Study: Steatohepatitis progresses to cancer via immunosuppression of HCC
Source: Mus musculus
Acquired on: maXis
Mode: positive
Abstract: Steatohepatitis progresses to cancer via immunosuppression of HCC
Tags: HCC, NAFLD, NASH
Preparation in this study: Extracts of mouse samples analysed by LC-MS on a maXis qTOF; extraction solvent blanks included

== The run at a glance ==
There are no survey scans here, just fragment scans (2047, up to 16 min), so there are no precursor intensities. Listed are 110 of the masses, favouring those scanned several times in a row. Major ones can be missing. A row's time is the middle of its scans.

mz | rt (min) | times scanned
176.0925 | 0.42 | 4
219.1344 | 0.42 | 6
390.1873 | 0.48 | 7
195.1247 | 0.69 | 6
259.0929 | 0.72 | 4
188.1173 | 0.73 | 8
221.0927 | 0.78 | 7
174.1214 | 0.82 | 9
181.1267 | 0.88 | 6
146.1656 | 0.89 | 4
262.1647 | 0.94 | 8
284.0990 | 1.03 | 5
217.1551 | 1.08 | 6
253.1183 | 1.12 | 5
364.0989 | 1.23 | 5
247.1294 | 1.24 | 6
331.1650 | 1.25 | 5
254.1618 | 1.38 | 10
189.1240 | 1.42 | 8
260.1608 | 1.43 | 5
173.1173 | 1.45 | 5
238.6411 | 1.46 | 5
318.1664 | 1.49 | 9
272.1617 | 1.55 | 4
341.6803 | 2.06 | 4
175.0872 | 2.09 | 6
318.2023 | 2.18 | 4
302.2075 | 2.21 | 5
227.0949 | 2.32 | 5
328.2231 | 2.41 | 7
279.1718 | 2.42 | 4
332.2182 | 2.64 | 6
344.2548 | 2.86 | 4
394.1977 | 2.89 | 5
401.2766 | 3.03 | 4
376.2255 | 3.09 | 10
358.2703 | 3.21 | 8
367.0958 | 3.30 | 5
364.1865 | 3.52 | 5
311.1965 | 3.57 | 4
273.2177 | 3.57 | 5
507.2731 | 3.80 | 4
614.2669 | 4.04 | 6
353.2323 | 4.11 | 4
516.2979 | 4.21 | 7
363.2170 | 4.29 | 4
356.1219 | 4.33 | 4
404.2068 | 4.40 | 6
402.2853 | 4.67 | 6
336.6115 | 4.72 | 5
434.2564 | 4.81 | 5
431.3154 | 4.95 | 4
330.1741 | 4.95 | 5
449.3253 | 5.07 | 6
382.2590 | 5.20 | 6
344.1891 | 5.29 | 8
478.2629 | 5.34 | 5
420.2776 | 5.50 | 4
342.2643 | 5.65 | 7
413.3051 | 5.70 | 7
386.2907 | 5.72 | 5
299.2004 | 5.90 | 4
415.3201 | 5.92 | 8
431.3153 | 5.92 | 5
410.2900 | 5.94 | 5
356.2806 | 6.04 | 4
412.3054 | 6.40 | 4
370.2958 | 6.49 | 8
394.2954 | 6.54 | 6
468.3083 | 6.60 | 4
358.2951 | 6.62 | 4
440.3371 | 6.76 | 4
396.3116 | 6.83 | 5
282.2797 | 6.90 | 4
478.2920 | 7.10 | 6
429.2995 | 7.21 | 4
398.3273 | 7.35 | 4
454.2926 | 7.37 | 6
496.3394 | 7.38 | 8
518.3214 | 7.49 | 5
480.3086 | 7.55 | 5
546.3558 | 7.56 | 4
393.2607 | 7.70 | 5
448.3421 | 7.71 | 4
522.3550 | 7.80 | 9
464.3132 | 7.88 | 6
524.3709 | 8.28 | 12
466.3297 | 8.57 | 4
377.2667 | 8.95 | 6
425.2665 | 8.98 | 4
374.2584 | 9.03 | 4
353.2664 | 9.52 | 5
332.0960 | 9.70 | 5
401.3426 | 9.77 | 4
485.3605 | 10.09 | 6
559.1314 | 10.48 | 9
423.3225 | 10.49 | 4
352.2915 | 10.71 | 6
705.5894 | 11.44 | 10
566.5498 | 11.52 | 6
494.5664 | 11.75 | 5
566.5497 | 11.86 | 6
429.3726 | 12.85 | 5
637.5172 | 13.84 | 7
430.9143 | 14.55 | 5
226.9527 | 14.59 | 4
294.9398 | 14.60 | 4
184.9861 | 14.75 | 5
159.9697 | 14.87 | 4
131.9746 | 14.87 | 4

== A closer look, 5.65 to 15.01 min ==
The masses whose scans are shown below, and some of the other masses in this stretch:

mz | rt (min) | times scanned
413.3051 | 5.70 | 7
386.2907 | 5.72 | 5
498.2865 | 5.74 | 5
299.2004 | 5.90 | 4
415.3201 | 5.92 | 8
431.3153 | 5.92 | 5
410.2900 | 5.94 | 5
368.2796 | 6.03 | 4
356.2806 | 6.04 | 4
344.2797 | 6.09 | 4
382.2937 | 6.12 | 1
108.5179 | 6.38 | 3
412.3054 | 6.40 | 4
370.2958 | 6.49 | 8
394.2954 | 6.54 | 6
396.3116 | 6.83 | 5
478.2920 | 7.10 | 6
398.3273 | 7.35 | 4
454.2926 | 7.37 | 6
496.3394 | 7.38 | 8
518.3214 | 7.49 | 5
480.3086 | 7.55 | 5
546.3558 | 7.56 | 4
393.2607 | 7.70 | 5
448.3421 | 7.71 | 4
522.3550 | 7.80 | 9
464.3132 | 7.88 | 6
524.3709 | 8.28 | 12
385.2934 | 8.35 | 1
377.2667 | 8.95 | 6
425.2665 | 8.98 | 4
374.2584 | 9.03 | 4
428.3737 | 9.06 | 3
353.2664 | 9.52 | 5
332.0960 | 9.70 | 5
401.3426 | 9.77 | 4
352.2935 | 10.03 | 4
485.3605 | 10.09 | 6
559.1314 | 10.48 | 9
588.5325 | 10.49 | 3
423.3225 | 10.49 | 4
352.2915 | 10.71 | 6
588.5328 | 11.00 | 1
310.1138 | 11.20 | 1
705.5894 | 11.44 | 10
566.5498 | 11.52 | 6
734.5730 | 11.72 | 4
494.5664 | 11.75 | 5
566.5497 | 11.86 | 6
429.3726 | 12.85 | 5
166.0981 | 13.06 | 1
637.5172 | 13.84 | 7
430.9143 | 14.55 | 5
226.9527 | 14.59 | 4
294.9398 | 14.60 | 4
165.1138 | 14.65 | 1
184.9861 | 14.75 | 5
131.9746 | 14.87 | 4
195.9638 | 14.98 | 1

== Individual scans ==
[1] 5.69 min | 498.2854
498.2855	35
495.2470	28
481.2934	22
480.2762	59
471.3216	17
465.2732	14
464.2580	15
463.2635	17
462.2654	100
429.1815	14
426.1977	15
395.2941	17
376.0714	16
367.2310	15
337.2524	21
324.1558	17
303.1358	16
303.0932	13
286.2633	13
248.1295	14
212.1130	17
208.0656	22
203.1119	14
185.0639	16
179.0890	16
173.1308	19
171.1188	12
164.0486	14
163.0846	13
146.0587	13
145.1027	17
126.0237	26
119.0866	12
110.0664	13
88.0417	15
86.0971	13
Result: Tentative composition C26H44NO6S+. A better scan would help confirm this.
Peaks:
86.0971 = C5H12N+
119.0866 = C9H11+
146.0587 = C9H8NO+
171.1188 = C10H19S+
173.1308 = C13H17+
179.0890 = C11H15S+
185.0639 = C9H13O2S+
203.1119 = C10H19O2S+
208.0656 = C7H14NO4S+
212.1130 = C7H18NO6+
367.2310 = C21H35O3S+
395.2941 = C24H43O2S+
426.1977 = C21H32NO6S+ (C5H12 lost)
462.2654 = C26H40NO4S+ (2 H2O lost)
480.2762 = C26H42NO5S+ (H2O lost)
498.2855 = C26H44NO6S+ precursor

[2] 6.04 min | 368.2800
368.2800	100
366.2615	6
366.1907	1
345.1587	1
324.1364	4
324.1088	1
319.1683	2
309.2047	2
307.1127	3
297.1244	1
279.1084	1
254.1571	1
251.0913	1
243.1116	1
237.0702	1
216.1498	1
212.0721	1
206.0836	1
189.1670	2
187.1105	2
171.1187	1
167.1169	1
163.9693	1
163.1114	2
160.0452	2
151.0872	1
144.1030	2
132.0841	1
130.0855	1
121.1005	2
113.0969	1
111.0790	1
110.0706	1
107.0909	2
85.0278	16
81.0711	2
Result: Lipid: CAR 14:2 (C21H37NO4, [M+H]+).
Peaks:
81.0711 = C6H9+
85.0278 = C4H5O2+
111.0790 = C7H11O+
113.0969 = C7H13O+
121.1005 = C9H13+
130.0855 = C6H12NO2+
144.1030 = C7H14NO2+
163.1114 = C11H15O+
187.1105 = C13H15O+
309.2047 = C18H29O4+ (C3H9N lost)
368.2800 = C21H38NO4+ precursor

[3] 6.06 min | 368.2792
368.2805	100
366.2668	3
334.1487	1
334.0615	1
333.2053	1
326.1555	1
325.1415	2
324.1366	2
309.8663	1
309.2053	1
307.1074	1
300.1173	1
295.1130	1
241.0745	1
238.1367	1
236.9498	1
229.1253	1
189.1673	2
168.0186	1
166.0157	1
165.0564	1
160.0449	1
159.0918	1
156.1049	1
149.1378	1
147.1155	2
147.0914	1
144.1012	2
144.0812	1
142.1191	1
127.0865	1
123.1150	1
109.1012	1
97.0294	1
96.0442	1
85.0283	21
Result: Level 3: CAR 14:2 | C21H37NO4 | [M+H]+. Double-bond position and branching are not determined.
Peaks:
85.0283 = C4H5O2+
96.0442 = C5H6NO+
109.1012 = C8H13+
123.1150 = C9H15+
144.1012 = C7H14NO2+
147.1155 = C11H15+
309.2053 = C18H29O4+ (C3H9N lost)
368.2805 = C21H38NO4+ precursor

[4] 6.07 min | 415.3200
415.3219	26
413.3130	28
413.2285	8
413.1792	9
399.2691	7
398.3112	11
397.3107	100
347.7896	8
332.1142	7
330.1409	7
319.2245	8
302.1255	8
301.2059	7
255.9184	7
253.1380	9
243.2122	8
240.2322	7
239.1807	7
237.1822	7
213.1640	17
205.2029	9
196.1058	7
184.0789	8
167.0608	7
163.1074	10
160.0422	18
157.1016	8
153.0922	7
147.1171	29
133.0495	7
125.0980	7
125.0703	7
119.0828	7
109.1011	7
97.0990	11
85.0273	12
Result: The ion is C27H43O3+.
Peaks:
85.0273 = C4H5O2+
109.1011 = C8H13+
147.1171 = C11H15+
153.0922 = C9H13O2+
157.1016 = C12H13+
213.1640 = C16H21+
237.1822 = C15H25O2+
239.1807 = C18H23+
243.2122 = C18H27+
319.2245 = C20H31O3+ (C7H12 lost)
397.3107 = C27H41O2+ (H2O lost)
415.3219 = C27H43O3+ precursor

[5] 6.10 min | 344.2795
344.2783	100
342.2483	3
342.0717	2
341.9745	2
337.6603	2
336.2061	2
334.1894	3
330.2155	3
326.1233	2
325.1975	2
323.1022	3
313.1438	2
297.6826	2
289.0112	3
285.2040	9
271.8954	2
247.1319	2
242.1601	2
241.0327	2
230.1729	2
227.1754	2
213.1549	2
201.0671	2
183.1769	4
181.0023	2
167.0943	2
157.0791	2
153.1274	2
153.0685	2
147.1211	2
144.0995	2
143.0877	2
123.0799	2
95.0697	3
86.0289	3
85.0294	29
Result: The ion is C19H38NO4+. Likely class: Fatty Acyls.
Peaks:
85.0294 = C4H5O2+
123.0799 = C8H11O+
153.1274 = C10H17O+
230.1729 = C12H24NO3+
285.2040 = C16H29O4+ (C3H9N lost)
344.2783 = C19H38NO4+ precursor

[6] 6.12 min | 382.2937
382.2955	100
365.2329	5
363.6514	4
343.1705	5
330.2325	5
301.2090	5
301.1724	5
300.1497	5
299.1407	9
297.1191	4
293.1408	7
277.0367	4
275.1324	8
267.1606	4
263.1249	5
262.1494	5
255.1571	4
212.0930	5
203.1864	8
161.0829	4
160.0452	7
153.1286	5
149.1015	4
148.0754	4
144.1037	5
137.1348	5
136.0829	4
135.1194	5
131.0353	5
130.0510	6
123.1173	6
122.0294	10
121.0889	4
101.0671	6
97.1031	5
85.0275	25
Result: Tentative composition C22H40NO4+. A better scan would help confirm this.

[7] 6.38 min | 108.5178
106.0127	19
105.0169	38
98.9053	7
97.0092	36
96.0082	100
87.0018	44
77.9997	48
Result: Not annotated.

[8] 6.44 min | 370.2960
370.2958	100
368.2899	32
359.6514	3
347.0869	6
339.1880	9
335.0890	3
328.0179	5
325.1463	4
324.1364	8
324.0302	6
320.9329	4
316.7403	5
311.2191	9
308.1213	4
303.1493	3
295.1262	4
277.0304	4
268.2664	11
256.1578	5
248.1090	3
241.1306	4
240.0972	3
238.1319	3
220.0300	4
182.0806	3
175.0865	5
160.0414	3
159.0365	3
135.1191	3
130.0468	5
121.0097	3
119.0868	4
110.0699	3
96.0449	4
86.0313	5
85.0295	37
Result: [M+H]+ of CAR 14:1, C21H39NO4 (rule-based lipid annotation). Double-bond position and branching are not determined.
Peaks:
85.0295 = C4H5O2+
96.0449 = C5H6NO+
119.0868 = C9H11+
182.0806 = C9H12NO3+
311.2191 = C18H31O4+ (C3H9N lost)
370.2958 = C21H40NO4+ precursor

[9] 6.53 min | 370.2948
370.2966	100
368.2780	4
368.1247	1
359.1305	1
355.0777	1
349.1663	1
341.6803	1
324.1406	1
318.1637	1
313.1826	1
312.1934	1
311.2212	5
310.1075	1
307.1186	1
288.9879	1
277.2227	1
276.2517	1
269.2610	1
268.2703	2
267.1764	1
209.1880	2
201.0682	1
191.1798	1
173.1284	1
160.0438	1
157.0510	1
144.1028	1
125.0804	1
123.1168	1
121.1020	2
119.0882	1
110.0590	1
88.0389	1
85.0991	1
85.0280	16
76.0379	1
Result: Fragments are those of a acylcarnitine. Mass fits CAR 14:1, C21H39NO4, as [M+H]+.
Peaks:
76.0379 = C2H6NO2+
85.0280 = C4H5O2+
121.1020 = C9H13+
123.1168 = C9H15+
144.1028 = C7H14NO2+
157.0510 = C7H9O4+
191.1798 = C14H23+
209.1880 = C14H25O+
311.2212 = C18H31O4+ (C3H9N lost)
370.2966 = C21H40NO4+ precursor

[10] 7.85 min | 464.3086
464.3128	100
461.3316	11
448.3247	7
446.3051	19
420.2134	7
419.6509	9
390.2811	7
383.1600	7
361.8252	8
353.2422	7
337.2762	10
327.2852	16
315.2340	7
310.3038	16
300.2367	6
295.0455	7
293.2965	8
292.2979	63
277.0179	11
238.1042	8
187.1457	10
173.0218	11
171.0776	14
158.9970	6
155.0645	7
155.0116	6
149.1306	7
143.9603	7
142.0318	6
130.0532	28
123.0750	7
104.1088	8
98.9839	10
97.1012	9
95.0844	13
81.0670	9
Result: Tentatively the lipid LPE O-18:2 (C23H46NO6P, [M+H]+). A better scan would help confirm this.
Peaks:
95.0844 = C7H11+
97.1012 = C7H13+
98.9839 = H4O4P+
171.0776 = C5H16O4P+
292.2979 = C20H38N+
315.2340 = C21H31O2+
337.2762 = C21H37O3+
353.2422 = C17H38O5P+
446.3051 = C23H45NO5P+ (H2O lost)
464.3128 = C23H47NO6P+ precursor

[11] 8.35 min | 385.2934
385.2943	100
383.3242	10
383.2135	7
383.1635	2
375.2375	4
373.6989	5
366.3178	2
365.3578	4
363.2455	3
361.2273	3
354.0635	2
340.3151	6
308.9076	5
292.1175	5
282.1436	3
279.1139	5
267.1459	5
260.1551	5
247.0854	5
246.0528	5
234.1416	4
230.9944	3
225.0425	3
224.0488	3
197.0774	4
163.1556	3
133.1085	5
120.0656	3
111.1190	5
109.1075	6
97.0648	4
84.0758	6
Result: Tentative composition C20H42NaO5+. This ion alone may not settle the call.

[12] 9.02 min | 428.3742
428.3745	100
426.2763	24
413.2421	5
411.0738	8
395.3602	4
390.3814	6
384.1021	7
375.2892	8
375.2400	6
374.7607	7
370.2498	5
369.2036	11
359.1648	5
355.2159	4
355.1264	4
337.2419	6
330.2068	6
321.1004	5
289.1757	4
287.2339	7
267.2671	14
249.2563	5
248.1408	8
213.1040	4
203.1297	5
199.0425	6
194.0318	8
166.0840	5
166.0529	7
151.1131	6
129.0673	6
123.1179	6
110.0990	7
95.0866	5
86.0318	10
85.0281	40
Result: Tentative composition C25H50NO4+.

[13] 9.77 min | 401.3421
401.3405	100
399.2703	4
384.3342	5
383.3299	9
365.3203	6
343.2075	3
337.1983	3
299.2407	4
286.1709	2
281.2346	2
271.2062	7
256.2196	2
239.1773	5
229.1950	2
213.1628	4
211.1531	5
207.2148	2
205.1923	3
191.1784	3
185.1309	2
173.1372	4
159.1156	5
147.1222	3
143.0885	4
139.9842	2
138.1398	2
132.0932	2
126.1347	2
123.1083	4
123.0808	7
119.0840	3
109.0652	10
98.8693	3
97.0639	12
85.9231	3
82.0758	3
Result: The ion is C27H45O2+. Likely class: Steroids and steroid derivatives.
Peaks:
97.0639 = C6H9O+
109.0652 = C7H9O+
119.0840 = C9H11+
123.0808 = C8H11O+
159.1156 = C12H15+
185.1309 = C14H17+
191.1784 = C14H23+
213.1628 = C16H21+
229.1950 = C17H25+
271.2062 = C19H27O+
365.3203 = C27H41+ (2 H2O lost)
383.3299 = C27H43O+ (H2O lost)
401.3405 = C27H45O2+ precursor

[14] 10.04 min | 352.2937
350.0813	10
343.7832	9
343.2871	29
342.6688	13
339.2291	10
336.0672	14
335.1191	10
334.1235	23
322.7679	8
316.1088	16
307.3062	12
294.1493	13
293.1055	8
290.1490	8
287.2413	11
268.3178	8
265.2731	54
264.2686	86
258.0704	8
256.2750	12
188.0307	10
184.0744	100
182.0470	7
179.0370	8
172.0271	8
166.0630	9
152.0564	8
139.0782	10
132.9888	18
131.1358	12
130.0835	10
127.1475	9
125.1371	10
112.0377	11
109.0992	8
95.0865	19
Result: Small ions: 127.1475 C9H19+, 95.0865 C7H11+.

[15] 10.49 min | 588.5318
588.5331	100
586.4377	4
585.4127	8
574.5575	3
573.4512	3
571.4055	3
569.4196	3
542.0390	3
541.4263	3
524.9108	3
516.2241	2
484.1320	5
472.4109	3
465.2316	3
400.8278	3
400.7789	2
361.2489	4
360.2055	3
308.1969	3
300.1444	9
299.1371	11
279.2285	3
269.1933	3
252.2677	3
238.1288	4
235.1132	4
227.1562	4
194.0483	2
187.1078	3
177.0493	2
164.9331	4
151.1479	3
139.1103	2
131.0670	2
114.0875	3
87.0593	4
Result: Tentative composition C36H71NNaO3+. This ion alone may not settle the call.

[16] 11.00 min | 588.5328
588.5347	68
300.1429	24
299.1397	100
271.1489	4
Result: Tentative composition C36H71NNaO3+. This ion alone may not settle the call.

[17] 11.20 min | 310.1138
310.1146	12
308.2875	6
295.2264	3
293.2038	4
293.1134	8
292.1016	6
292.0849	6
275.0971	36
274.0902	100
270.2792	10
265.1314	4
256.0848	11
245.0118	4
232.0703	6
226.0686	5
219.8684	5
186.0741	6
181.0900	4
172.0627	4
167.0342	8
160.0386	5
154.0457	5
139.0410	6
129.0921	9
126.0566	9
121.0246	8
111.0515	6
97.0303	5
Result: Likely formula C11H19NO9 ([M+H]+, ion C11H20NO9+).
Peaks:
129.0921 = C7H13O2+
160.0386 = C9H6NO2+
167.0342 = C8H7O4+
186.0741 = C8H12NO4+
274.0902 = C11H16NO7+ (2 H2O lost)
292.1016 = C11H18NO8+ (H2O lost)
310.1146 = C11H20NO9+ precursor
Possible structures for C11H19NO9 [M+H]+ (probability):
26% Aceneuramic acid, CC(=O)NC(C(O)CC(=O)C(=O)O)C(O)C(O)C(O)CO
12% CC(=O)NC(C(O)C(O)CO)C1OC(O)(C(=O)O)CC1O
10% N-acetylneuraminate, CC(=O)NC1C(O)CC(O)(C(=O)O)OC1C(O)C(O)CO
52% none of these

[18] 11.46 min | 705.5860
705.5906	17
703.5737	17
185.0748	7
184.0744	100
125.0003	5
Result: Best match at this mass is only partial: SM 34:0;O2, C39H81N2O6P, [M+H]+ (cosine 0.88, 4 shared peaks).

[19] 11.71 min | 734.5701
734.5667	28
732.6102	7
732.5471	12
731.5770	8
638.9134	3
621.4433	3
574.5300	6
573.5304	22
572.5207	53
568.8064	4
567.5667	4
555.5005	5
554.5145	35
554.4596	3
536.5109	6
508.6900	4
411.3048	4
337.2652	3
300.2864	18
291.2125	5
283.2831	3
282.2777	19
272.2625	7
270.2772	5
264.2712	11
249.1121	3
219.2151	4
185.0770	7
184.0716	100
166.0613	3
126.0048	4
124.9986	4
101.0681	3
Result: [M+H]+ of PC 32:0, C40H80NO8P (rule-based lipid annotation). Sum composition; the individual chains are not resolved.
Peaks:
124.9986 = C2H6O4P+
184.0716 = C5H15NO4P+
264.2712 = C18H34N+
270.2772 = C17H36NO+
282.2777 = C18H36NO+
291.2125 = C22H27+
300.2864 = C18H38NO2+
554.5145 = C34H68NO4+
574.5300 = C34H73NO3P+
734.5667 = C40H81NO8P+ precursor

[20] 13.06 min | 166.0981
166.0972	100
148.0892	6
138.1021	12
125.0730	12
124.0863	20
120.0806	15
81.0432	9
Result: The ion is C8H12N3O+. Likely class: Organonitrogen compounds.
Peaks:
81.0432 = C4H5N2+ (C4H7NO lost)
124.0863 = C6H10N3+ (C2H2O lost)
138.1021 = C7H12N3+ (CO lost)
166.0972 = C8H12N3O+ precursor

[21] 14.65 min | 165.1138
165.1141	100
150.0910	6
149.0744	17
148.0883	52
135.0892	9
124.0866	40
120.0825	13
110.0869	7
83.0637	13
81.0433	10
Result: The ion is C8H13N4+.
Peaks:
81.0433 = C4H5N2+ (C4H8N2 lost)
124.0866 = C6H10N3+ (C2H3N lost)
148.0883 = C8H10N3+ (NH3 lost)
165.1141 = C8H13N4+ precursor

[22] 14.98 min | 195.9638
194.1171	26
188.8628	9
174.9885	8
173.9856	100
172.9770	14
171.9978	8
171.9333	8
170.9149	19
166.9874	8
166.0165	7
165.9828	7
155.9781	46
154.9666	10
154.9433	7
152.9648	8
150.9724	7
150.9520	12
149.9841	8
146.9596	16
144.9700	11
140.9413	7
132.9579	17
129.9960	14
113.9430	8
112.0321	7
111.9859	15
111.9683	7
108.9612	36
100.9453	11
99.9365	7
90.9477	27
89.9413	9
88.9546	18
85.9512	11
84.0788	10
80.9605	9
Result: Reads as inorganic or metal-containing ion. A better scan would help confirm this.

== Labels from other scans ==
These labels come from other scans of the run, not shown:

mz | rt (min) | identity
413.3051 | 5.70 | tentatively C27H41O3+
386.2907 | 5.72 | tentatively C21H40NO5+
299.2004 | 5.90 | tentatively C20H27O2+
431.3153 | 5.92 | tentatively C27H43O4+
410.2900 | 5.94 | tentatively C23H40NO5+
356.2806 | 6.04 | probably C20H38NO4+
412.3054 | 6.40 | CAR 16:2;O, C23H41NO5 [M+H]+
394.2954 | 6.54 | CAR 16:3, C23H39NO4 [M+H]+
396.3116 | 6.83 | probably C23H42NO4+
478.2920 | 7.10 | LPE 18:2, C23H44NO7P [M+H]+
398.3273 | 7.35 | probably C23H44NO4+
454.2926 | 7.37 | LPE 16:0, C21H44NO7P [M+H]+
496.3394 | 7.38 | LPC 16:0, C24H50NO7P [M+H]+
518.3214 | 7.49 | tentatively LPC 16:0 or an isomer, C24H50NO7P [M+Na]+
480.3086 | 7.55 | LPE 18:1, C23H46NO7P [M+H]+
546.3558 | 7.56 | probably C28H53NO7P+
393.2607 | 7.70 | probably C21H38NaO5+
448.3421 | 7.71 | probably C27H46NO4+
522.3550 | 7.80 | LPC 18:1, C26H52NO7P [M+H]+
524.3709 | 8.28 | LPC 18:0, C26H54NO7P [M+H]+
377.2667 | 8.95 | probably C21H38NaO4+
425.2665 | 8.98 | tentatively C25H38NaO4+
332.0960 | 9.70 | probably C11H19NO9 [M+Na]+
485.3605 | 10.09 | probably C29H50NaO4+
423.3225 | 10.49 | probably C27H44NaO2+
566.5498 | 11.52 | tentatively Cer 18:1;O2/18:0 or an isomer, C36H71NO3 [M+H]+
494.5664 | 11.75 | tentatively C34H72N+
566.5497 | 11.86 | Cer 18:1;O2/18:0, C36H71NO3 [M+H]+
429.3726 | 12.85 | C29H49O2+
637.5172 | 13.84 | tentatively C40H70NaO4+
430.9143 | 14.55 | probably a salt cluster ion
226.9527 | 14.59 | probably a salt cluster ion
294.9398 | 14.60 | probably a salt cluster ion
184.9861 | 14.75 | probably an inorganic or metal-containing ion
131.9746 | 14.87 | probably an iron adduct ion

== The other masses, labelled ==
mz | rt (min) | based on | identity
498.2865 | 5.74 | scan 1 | tentatively C26H44NO6S+
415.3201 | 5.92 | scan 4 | C27H43O3+
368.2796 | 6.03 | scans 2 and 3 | CAR 14:2, C21H37NO4 [M+H]+
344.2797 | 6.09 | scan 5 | C19H38NO4+
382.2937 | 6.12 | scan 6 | tentatively C22H40NO4+
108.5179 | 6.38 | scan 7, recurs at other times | unassigned (perhaps background, or a peak's tail)
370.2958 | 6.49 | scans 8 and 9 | CAR 14:1, C21H39NO4 [M+H]+
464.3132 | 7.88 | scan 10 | tentatively LPE O-18:2, C23H46NO6P [M+H]+
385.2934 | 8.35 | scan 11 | tentatively C20H42NaO5+
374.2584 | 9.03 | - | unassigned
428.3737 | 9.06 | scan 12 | tentatively C25H50NO4+
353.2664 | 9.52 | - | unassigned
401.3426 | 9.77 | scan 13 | C27H45O2+
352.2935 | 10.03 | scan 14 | unassigned
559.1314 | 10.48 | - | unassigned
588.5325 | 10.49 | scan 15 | tentatively C36H71NNaO3+
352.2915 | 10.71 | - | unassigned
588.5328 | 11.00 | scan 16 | tentatively C36H71NNaO3+
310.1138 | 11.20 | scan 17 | probably C11H19NO9 [M+H]+
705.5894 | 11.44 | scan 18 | unassigned
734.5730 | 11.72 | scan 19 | PC 32:0, C40H80NO8P [M+H]+
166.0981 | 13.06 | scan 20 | C8H12N3O+
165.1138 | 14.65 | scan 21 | C8H13N4+
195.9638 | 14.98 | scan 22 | probably an inorganic or metal-containing ion